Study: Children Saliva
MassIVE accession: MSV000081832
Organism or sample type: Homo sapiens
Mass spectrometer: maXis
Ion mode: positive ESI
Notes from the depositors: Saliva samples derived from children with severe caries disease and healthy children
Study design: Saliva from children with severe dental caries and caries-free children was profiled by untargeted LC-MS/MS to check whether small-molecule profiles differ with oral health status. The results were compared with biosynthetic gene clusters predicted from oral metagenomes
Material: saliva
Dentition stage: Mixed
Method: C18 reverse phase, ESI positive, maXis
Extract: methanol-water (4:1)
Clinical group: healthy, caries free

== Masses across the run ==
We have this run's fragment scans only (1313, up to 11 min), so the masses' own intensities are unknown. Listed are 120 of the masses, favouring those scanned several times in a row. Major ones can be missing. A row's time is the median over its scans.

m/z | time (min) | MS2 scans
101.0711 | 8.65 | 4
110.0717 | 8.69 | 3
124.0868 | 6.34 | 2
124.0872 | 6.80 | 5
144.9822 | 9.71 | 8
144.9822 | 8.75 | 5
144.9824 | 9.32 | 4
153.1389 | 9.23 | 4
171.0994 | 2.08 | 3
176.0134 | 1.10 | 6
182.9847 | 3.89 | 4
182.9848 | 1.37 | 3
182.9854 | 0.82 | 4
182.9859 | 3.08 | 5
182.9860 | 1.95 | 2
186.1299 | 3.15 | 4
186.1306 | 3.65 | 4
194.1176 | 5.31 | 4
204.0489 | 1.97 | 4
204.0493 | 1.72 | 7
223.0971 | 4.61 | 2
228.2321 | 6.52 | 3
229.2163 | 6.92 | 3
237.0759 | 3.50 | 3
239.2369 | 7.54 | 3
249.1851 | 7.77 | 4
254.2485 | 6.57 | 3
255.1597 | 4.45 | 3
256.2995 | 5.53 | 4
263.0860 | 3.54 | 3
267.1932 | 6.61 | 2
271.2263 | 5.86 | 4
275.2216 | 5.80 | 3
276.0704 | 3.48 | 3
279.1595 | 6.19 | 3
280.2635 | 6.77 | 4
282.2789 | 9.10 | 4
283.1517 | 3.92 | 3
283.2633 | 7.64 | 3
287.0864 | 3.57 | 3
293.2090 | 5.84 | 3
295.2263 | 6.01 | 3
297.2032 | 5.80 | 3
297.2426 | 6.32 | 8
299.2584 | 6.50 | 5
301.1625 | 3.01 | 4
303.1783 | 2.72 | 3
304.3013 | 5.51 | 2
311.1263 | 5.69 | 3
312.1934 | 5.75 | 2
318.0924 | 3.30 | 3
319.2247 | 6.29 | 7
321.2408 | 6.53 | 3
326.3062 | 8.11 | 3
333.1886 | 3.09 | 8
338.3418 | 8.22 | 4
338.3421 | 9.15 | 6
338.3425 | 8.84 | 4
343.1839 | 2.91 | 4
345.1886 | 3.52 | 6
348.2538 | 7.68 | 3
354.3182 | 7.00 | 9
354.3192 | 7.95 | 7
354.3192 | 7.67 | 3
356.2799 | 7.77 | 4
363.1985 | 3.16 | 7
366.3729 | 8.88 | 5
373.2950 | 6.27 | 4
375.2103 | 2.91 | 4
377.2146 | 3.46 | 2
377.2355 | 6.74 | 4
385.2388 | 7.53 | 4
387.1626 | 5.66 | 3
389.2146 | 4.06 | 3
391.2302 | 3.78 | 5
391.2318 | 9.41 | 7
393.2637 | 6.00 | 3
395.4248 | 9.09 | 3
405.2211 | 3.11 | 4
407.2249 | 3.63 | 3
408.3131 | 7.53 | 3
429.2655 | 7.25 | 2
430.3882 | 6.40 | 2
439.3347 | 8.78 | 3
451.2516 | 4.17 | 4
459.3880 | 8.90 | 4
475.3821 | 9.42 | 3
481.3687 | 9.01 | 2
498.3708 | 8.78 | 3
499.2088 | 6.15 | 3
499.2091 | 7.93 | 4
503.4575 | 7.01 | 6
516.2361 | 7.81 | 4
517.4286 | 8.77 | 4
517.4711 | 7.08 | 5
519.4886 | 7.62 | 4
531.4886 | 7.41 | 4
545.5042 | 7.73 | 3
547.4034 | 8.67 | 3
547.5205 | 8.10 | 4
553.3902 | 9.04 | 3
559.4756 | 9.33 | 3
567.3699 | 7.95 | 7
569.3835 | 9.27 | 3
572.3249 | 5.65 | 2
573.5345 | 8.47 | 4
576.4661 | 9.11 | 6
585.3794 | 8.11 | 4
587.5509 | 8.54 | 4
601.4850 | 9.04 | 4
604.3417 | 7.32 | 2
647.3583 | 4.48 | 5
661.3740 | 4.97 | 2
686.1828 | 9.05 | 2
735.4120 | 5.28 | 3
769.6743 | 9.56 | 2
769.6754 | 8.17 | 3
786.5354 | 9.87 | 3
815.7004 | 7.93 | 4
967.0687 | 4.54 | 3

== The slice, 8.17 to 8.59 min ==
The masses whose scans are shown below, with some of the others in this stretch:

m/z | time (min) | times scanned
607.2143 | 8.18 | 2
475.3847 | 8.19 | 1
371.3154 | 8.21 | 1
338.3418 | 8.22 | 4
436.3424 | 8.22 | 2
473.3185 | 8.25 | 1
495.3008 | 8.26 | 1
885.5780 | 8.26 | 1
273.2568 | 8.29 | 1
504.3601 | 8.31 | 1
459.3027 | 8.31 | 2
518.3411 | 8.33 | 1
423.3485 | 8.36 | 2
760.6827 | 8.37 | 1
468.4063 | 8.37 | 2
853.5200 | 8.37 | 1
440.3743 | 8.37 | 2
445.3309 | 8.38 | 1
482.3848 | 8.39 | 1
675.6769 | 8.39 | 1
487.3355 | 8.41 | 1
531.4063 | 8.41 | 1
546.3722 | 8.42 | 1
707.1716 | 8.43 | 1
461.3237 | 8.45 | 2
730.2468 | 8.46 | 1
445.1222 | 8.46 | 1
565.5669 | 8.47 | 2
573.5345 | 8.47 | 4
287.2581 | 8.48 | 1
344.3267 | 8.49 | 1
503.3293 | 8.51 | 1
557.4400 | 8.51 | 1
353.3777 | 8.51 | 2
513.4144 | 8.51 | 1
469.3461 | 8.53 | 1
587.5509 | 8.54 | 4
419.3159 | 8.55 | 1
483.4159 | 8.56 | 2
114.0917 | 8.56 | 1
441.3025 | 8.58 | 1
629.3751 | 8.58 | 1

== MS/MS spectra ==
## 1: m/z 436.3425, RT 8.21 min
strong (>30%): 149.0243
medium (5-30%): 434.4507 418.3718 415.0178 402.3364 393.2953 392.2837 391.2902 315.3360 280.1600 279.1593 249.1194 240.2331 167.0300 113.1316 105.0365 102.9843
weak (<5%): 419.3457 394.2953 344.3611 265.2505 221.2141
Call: The ion is C26H46NO4+. Class: Benzene and substituted derivatives.
Assigned peaks: 113.1316: C8H17+ | 149.0243: C8H5O3+ | 240.2331: C15H30NO+ (loss of C11H16O3) | 279.1593: C16H23O4+ (loss of C10H23N)
Possible structures for C26H42O4 [M+NH4]+ (probability): Dinonyl phthalate, CCCCCCCCCOC(=O)c1ccccc1C(=O)OCCCCCCCCC (13%) | Octyl decyl phthalate, CCCCCCCCCCOC(=O)c1ccccc1C(=O)OCCCCCCCC (8%) | not listed (79%)

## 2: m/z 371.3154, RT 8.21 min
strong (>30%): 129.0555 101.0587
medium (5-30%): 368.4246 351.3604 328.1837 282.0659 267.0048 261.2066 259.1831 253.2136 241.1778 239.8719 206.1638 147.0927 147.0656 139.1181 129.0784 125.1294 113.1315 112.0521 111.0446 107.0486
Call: The ion is C22H43O4+.
Assigned peaks: 101.0587: C5H9O2+ | 107.0486: C7H7O+ | 111.0446: C6H7O2+ | 113.1315: C8H17+ | 129.0555: C6H9O3+ | 147.0656: C6H11O4+ | 261.2066: C14H29O4+ (loss of C8H14)

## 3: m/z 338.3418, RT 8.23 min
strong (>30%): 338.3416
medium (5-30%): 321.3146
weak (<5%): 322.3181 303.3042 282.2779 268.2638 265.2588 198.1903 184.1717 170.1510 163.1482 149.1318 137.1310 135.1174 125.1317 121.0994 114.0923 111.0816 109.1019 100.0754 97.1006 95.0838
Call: Ion C22H44NO+, likely [M+H]+ of C22H43NO; structure open. Class: Fatty Acyls.
Assigned peaks: 97.1006: C7H13+ | 100.0754: C5H10NO+ | 109.1019: C8H13+ | 114.0923: C6H12NO+ | 125.1317: C9H17+ | 135.1174: C10H15+ | 149.1318: C11H17+ | 163.1482: C12H19+ | 268.2638: C17H34NO+ (loss of C5H10) | 282.2779: C18H36NO+ (loss of C4H8) | 303.3042: C22H39+ (loss of H2O + NH3) | 321.3146: C22H41O+ (loss of NH3) | 338.3416: C22H44NO+ precursor

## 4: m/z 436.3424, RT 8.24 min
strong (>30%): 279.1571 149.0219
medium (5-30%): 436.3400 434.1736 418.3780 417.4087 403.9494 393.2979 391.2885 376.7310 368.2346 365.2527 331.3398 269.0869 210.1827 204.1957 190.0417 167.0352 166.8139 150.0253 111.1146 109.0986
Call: Ion formula probably C26H46NO4+.

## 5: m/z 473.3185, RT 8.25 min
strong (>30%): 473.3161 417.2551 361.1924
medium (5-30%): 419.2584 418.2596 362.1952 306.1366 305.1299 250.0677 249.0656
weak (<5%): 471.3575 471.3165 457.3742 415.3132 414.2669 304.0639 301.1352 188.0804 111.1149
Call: Ion C29H46O3P+, likely [M+H]+ of C29H45O3P; structure open.
Assigned peaks: 249.0656: C13H14O3P+ | 305.1299: C17H22O3P+ (loss of C12H24) | 361.1924: C21H30O3P+ (loss of C8H16) | 417.2551: C25H38O3P+ (loss of C4H8) | 473.3161: C29H46O3P+ precursor
Possible structures for C29H45O3P [M+H]+ (probability): CC(C)(C)c1ccc(OP(C)(=O)Oc2ccc(C(C)(C)C)cc2C(C)(C)C)c(C(C)(C)C)c1 (25%) | bis(2,4-ditert-butylphenyl) methyl phosphite, COP(Oc1ccc(C(C)(C)C)cc1C(C)(C)C)Oc1ccc(C(C)(C)C)cc1C(C)(C)C (14%) | Cc1cc(C(C)(C)C)c(OP(O)Oc2ccc(C(C)(C)C)cc2C(C)(C)C)c(C(C)(C)C)c1 (11%) | not listed (50%)

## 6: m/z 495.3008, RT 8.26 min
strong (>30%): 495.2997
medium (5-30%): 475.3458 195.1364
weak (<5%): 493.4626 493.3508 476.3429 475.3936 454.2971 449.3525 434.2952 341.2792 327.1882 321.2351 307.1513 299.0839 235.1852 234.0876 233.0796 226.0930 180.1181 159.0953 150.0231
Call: Appears at about the same time as scan 5, and the two masses fit one molecule, C29H45O3P, as [M+H]+ there and [M+Na]+ here. The ion is then C29H45NaO3P+.

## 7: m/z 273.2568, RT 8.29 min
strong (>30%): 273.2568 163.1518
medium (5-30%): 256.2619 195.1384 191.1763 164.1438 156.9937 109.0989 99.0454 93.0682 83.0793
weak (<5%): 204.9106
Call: The ion is C20H33+. This scan alone may not settle the call. Some main peaks are unassigned, so the spectrum may be mixed.

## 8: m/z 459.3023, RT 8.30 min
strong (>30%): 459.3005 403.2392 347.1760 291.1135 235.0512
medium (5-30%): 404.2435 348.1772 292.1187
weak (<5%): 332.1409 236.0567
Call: Ion C28H44O3P+, likely [M+H]+ of C28H43O3P; structure open.
Assigned peaks: 235.0512: C12H12O3P+ | 291.1135: C16H20O3P+ (loss of C12H24) | 347.1760: C20H28O3P+ (loss of C8H16) | 403.2392: C24H36O3P+ (loss of C4H8) | 459.3005: C28H44O3P+ precursor
Possible structures for C28H43O3P [M+H]+ (probability): bis(2,4-ditert-butylphenyl) hydrogen phosphite, CC(C)(C)c1ccc(OP(O)Oc2ccc(C(C)(C)C)cc2C(C)(C)C)c(C(C)(C)C)c1 (49%) | bis(3,5-ditert-butylphenyl) hydrogen phosphite, CC(C)(C)c1cc(OP(O)Oc2cc(C(C)(C)C)cc(C(C)(C)C)c2)cc(C(C)(C)C)c1 (3%) | bis(3,4-ditert-butylphenyl) hydrogen phosphite, CC(C)(C)c1ccc(OP(O)Oc2ccc(C(C)(C)C)c(C(C)(C)C)c2)cc1C(C)(C)C (3%) | not listed (45%)

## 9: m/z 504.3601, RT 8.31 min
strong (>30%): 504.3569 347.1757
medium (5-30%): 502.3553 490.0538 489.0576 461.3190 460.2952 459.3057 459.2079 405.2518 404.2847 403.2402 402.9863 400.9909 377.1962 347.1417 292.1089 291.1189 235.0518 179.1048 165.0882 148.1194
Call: Ion formula probably C32H46N3O2+. This scan alone may not settle the call.

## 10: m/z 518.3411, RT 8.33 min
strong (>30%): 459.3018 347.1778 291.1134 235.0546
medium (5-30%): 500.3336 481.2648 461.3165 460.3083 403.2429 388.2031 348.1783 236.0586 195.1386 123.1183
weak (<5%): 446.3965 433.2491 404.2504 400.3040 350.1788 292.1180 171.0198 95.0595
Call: Ion formula probably C30H49NO4P+.
Assigned peaks: 291.1134: C16H20O3P+ | 347.1778: C20H28O3P+ (loss of C10H21NO) | 388.2031: C22H31NO3P+ (loss of C8H18O) | 459.3018: C28H44O3P+ (loss of C2H5NO) | 460.3083: C28H45O3P+• | 461.3165: C28H46O3P+ (loss of C2H3NO)

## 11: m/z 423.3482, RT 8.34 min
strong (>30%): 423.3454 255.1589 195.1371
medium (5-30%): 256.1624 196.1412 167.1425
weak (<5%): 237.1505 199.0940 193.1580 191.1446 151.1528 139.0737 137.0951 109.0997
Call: Ion C26H47O4+, likely [M+H]+ of C26H46O4; structure open.
Assigned peaks: 137.0951: C9H13O+ | 167.1425: C11H19O+ | 195.1371: C12H19O2+ | 255.1589: C14H23O4+ (loss of C12H24) | 423.3454: C26H47O4+ precursor

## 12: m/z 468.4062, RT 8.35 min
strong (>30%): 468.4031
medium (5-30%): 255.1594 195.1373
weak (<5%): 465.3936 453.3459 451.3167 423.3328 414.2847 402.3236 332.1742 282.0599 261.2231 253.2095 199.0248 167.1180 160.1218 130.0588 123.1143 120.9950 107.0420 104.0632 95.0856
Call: Ion formula probably C28H54NO4+.

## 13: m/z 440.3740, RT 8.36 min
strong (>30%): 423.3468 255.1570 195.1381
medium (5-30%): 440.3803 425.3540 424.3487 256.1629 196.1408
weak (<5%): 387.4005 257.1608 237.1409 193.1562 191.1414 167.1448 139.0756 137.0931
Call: Elutes with scan 11, and the two masses fit one molecule, C26H46O4, as [M+H]+ there and [M+NH4]+ here. That would make the ion C26H50NO4+.
Assigned peaks: 195.1381: C12H19O2+ | 423.3468: C26H47O4+ (loss of NH3)

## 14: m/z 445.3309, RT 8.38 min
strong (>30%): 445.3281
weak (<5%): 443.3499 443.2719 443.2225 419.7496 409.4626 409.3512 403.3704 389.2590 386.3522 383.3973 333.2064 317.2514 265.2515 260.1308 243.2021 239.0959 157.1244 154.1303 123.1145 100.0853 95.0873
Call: Appears at about the same time as scan 11, and the two masses fit one molecule, C26H46O4, as [M+H]+ there and [M+Na]+ here. So this ion is probably C26H46NaO4+.

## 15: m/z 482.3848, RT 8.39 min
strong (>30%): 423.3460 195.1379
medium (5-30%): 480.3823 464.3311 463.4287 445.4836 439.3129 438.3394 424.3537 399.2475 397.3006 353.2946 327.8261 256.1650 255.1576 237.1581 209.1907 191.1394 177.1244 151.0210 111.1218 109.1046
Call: Ion formula probably C28H52NO5+. This scan alone may not settle the call.
Assigned peaks: 195.1379: C12H19O2+ | 209.1907: C14H25O+ | 255.1576: C14H23O4+ | 423.3460: C26H47O4+ (loss of C2H5NO)

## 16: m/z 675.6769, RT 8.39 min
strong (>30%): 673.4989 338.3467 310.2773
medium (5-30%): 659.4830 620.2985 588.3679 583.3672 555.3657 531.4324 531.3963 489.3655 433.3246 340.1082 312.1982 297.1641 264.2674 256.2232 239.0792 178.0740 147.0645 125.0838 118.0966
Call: The ion is C44H87N2O2+. This scan alone may not settle the call. Some main peaks are unassigned, so the spectrum may be mixed.

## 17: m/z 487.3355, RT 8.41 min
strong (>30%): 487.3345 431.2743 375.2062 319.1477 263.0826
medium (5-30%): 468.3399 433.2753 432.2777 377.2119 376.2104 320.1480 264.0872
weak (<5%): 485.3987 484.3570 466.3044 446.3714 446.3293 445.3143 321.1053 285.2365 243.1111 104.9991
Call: Ion C30H48O3P+, likely [M+H]+ of C30H47O3P; structure open. This scan alone may not settle the call.
Assigned peaks: 263.0826: C14H16O3P+ | 319.1477: C18H24O3P+ (loss of C12H24) | 375.2062: C22H32O3P+ (loss of C8H16) | 487.3345: C30H48O3P+ precursor
Possible structures for C30H47O3P [M+H]+ (probability): CCP(=O)(Oc1ccc(C(C)(C)C)cc1C(C)(C)C)Oc1ccc(C(C)(C)C)cc1C(C)(C)C (in silico) (7%) | bis(2,4-ditert-butyl-6-methylphenyl) hydrogen phosphite, Cc1cc(C(C)(C)C)cc(C(C)(C)C)c1OP(O)Oc1c(C)cc(C(C)(C)C)cc1C(C)(C)C (6%) | bis(2,4-ditert-butylphenyl) ethyl phosphite, CCOP(Oc1ccc(C(C)(C)C)cc1C(C)(C)C)Oc1ccc(C(C)(C)C)cc1C(C)(C)C (4%) | bis(2,6-ditert-butyl-4-methylphenyl) hydrogen phosphite, Cc1cc(C(C)(C)C)c(OP(O)Oc2c(C(C)(C)C)cc(C)cc2C(C)(C)C)c(C(C)(C)C)c1 (4%) | not listed (79%)

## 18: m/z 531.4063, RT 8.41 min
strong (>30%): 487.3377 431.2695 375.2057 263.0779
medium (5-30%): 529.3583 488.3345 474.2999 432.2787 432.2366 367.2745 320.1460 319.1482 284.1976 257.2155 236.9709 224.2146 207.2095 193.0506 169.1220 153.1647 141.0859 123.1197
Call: Ion formula probably C33H55O5+. Some main peaks are unassigned, so the spectrum may be mixed.

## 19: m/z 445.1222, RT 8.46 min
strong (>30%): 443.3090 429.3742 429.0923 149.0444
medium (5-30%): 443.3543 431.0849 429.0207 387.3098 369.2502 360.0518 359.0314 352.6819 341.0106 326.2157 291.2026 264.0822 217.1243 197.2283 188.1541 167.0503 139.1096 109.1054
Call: Likely siloxane background ion. This scan alone may not settle the call.

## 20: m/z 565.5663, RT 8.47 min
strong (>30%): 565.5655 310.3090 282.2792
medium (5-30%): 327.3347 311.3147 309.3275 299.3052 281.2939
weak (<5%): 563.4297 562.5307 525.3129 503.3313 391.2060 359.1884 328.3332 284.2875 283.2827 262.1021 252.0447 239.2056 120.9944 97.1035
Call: [M+H]+ of C36H72N2O2; probably N-[2-(hexadecanoylamino)ethyl]octadecanamide, CCCCCCCCCCCCCCCCCC(=O)NCCNC(=O)CCCCCCCCCCCCCCC or a near isomer.
Assigned peaks: 281.2939: C18H37N2+ | 282.2792: C18H36NO+ | 299.3052: C18H39N2O+ | 309.3275: C20H41N2+ | 310.3090: C20H40NO+ | 327.3347: C20H43N2O+ | 565.5655: C36H73N2O2+ precursor

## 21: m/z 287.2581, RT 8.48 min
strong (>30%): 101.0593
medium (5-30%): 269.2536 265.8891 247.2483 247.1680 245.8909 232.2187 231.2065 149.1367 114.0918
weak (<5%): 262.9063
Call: Ion formula probably C17H35O3+.
Assigned peaks: 101.0593: C5H9O2+ (loss of C12H26O) | 232.2187: C17H28+•

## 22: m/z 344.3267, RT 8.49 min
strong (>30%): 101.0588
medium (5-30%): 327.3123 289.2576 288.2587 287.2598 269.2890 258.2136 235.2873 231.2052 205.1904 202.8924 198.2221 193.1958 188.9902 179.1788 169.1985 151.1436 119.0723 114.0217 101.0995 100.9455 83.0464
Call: Formula candidates: C19H42N3O2+, score 0.08.

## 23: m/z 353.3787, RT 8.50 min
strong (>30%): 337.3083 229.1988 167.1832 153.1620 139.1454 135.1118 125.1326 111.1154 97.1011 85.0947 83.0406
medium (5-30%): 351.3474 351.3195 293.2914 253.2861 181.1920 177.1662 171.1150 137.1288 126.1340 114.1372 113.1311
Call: Ion formula probably C24H49O+. Some main peaks are unassigned, so the spectrum may be mixed.

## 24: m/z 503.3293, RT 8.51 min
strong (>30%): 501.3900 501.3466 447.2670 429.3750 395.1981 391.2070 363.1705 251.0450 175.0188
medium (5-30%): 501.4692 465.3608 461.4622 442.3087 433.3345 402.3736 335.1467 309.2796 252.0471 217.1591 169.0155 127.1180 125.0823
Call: Ion formula probably C30H48O4P+.

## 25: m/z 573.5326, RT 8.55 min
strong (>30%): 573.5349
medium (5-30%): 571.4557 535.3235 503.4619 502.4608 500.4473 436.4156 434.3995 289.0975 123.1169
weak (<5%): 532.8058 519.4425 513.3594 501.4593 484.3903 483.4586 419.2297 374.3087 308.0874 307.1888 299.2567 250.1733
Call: Small ions: 123.1169 C9H15+. Formula candidates: C37H69N2O2+, score 0.08.

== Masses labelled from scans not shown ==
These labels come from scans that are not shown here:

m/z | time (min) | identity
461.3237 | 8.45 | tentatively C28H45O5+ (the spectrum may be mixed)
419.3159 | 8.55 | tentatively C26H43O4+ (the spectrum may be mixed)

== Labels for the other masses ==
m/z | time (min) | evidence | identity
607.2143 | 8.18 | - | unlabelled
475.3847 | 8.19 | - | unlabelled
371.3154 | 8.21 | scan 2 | C22H43O4+
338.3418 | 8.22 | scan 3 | probably C22H43NO [M+H]+
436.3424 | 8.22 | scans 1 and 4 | C26H46NO4+
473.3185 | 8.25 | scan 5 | probably C29H45O3P [M+H]+
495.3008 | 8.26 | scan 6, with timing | probably [M+Na]+ of the molecule that gives 473.3185 (C29H45O3P)
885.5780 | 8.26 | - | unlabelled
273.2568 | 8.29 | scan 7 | probably C20H33+ (the spectrum may be mixed)
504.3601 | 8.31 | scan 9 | tentatively C32H46N3O2+
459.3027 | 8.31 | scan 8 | probably C28H43O3P [M+H]+
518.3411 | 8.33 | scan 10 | tentatively C30H49NO4P+
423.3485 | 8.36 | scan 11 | probably C26H46O4 [M+H]+
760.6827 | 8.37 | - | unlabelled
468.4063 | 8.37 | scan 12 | tentatively C28H54NO4+
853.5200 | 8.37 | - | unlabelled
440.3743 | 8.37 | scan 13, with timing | probably [M+NH4]+ of the molecule that gives 423.3485 (C26H46O4)
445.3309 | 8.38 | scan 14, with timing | probably [M+Na]+ of the molecule that gives 423.3485 (C26H46O4)
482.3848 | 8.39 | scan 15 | tentatively C28H52NO5+
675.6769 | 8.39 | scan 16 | probably C44H87N2O2+ (the spectrum may be mixed)
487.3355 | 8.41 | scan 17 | probably C30H47O3P [M+H]+
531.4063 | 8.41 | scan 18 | tentatively C33H55O5+ (the spectrum may be mixed)
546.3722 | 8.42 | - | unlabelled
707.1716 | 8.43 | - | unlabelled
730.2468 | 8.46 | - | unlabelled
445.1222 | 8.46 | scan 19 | probably a siloxane background ion
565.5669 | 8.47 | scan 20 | likely N-[2-(hexadecanoylamino)ethyl]octadecanamide or an isomer, C36H72N2O2 [M+H]+, usually a lab contaminant
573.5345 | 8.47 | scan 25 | unlabelled
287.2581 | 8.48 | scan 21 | tentatively C17H35O3+
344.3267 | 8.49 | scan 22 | unlabelled
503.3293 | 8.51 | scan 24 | tentatively C30H48O4P+
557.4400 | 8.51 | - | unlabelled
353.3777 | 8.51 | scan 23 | tentatively C24H49O+ (the spectrum may be mixed)
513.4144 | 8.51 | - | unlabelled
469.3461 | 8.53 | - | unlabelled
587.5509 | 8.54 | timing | probably [M+Na]+ of the molecule that gives 565.5669 (likely N-[2-(hexadecanoylamino)ethyl]octadecanamide or an isomer), usually a lab contaminant
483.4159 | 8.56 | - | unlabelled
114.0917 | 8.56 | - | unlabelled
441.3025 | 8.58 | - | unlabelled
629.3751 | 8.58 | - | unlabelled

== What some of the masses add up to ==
- At 8.25 min, 2 masses probably come from one molecule, C29H45O3P: 473.3185 [M+H]+ and 495.3008 [M+Na]+.
- At 8.36 min, 3 masses probably come from one molecule, C26H46O4: 423.3485 [M+H]+, 445.3309 [M+Na]+ and 440.3743 [M+NH4]+.
- At 8.47 min, 2 masses probably come from one molecule, likely N-[2-(hexadecanoylamino)ethyl]octadecanamide or an isomer (C36H72N2O2), usually a lab contaminant: 565.5669 [M+H]+ and 587.5509 [M+Na]+.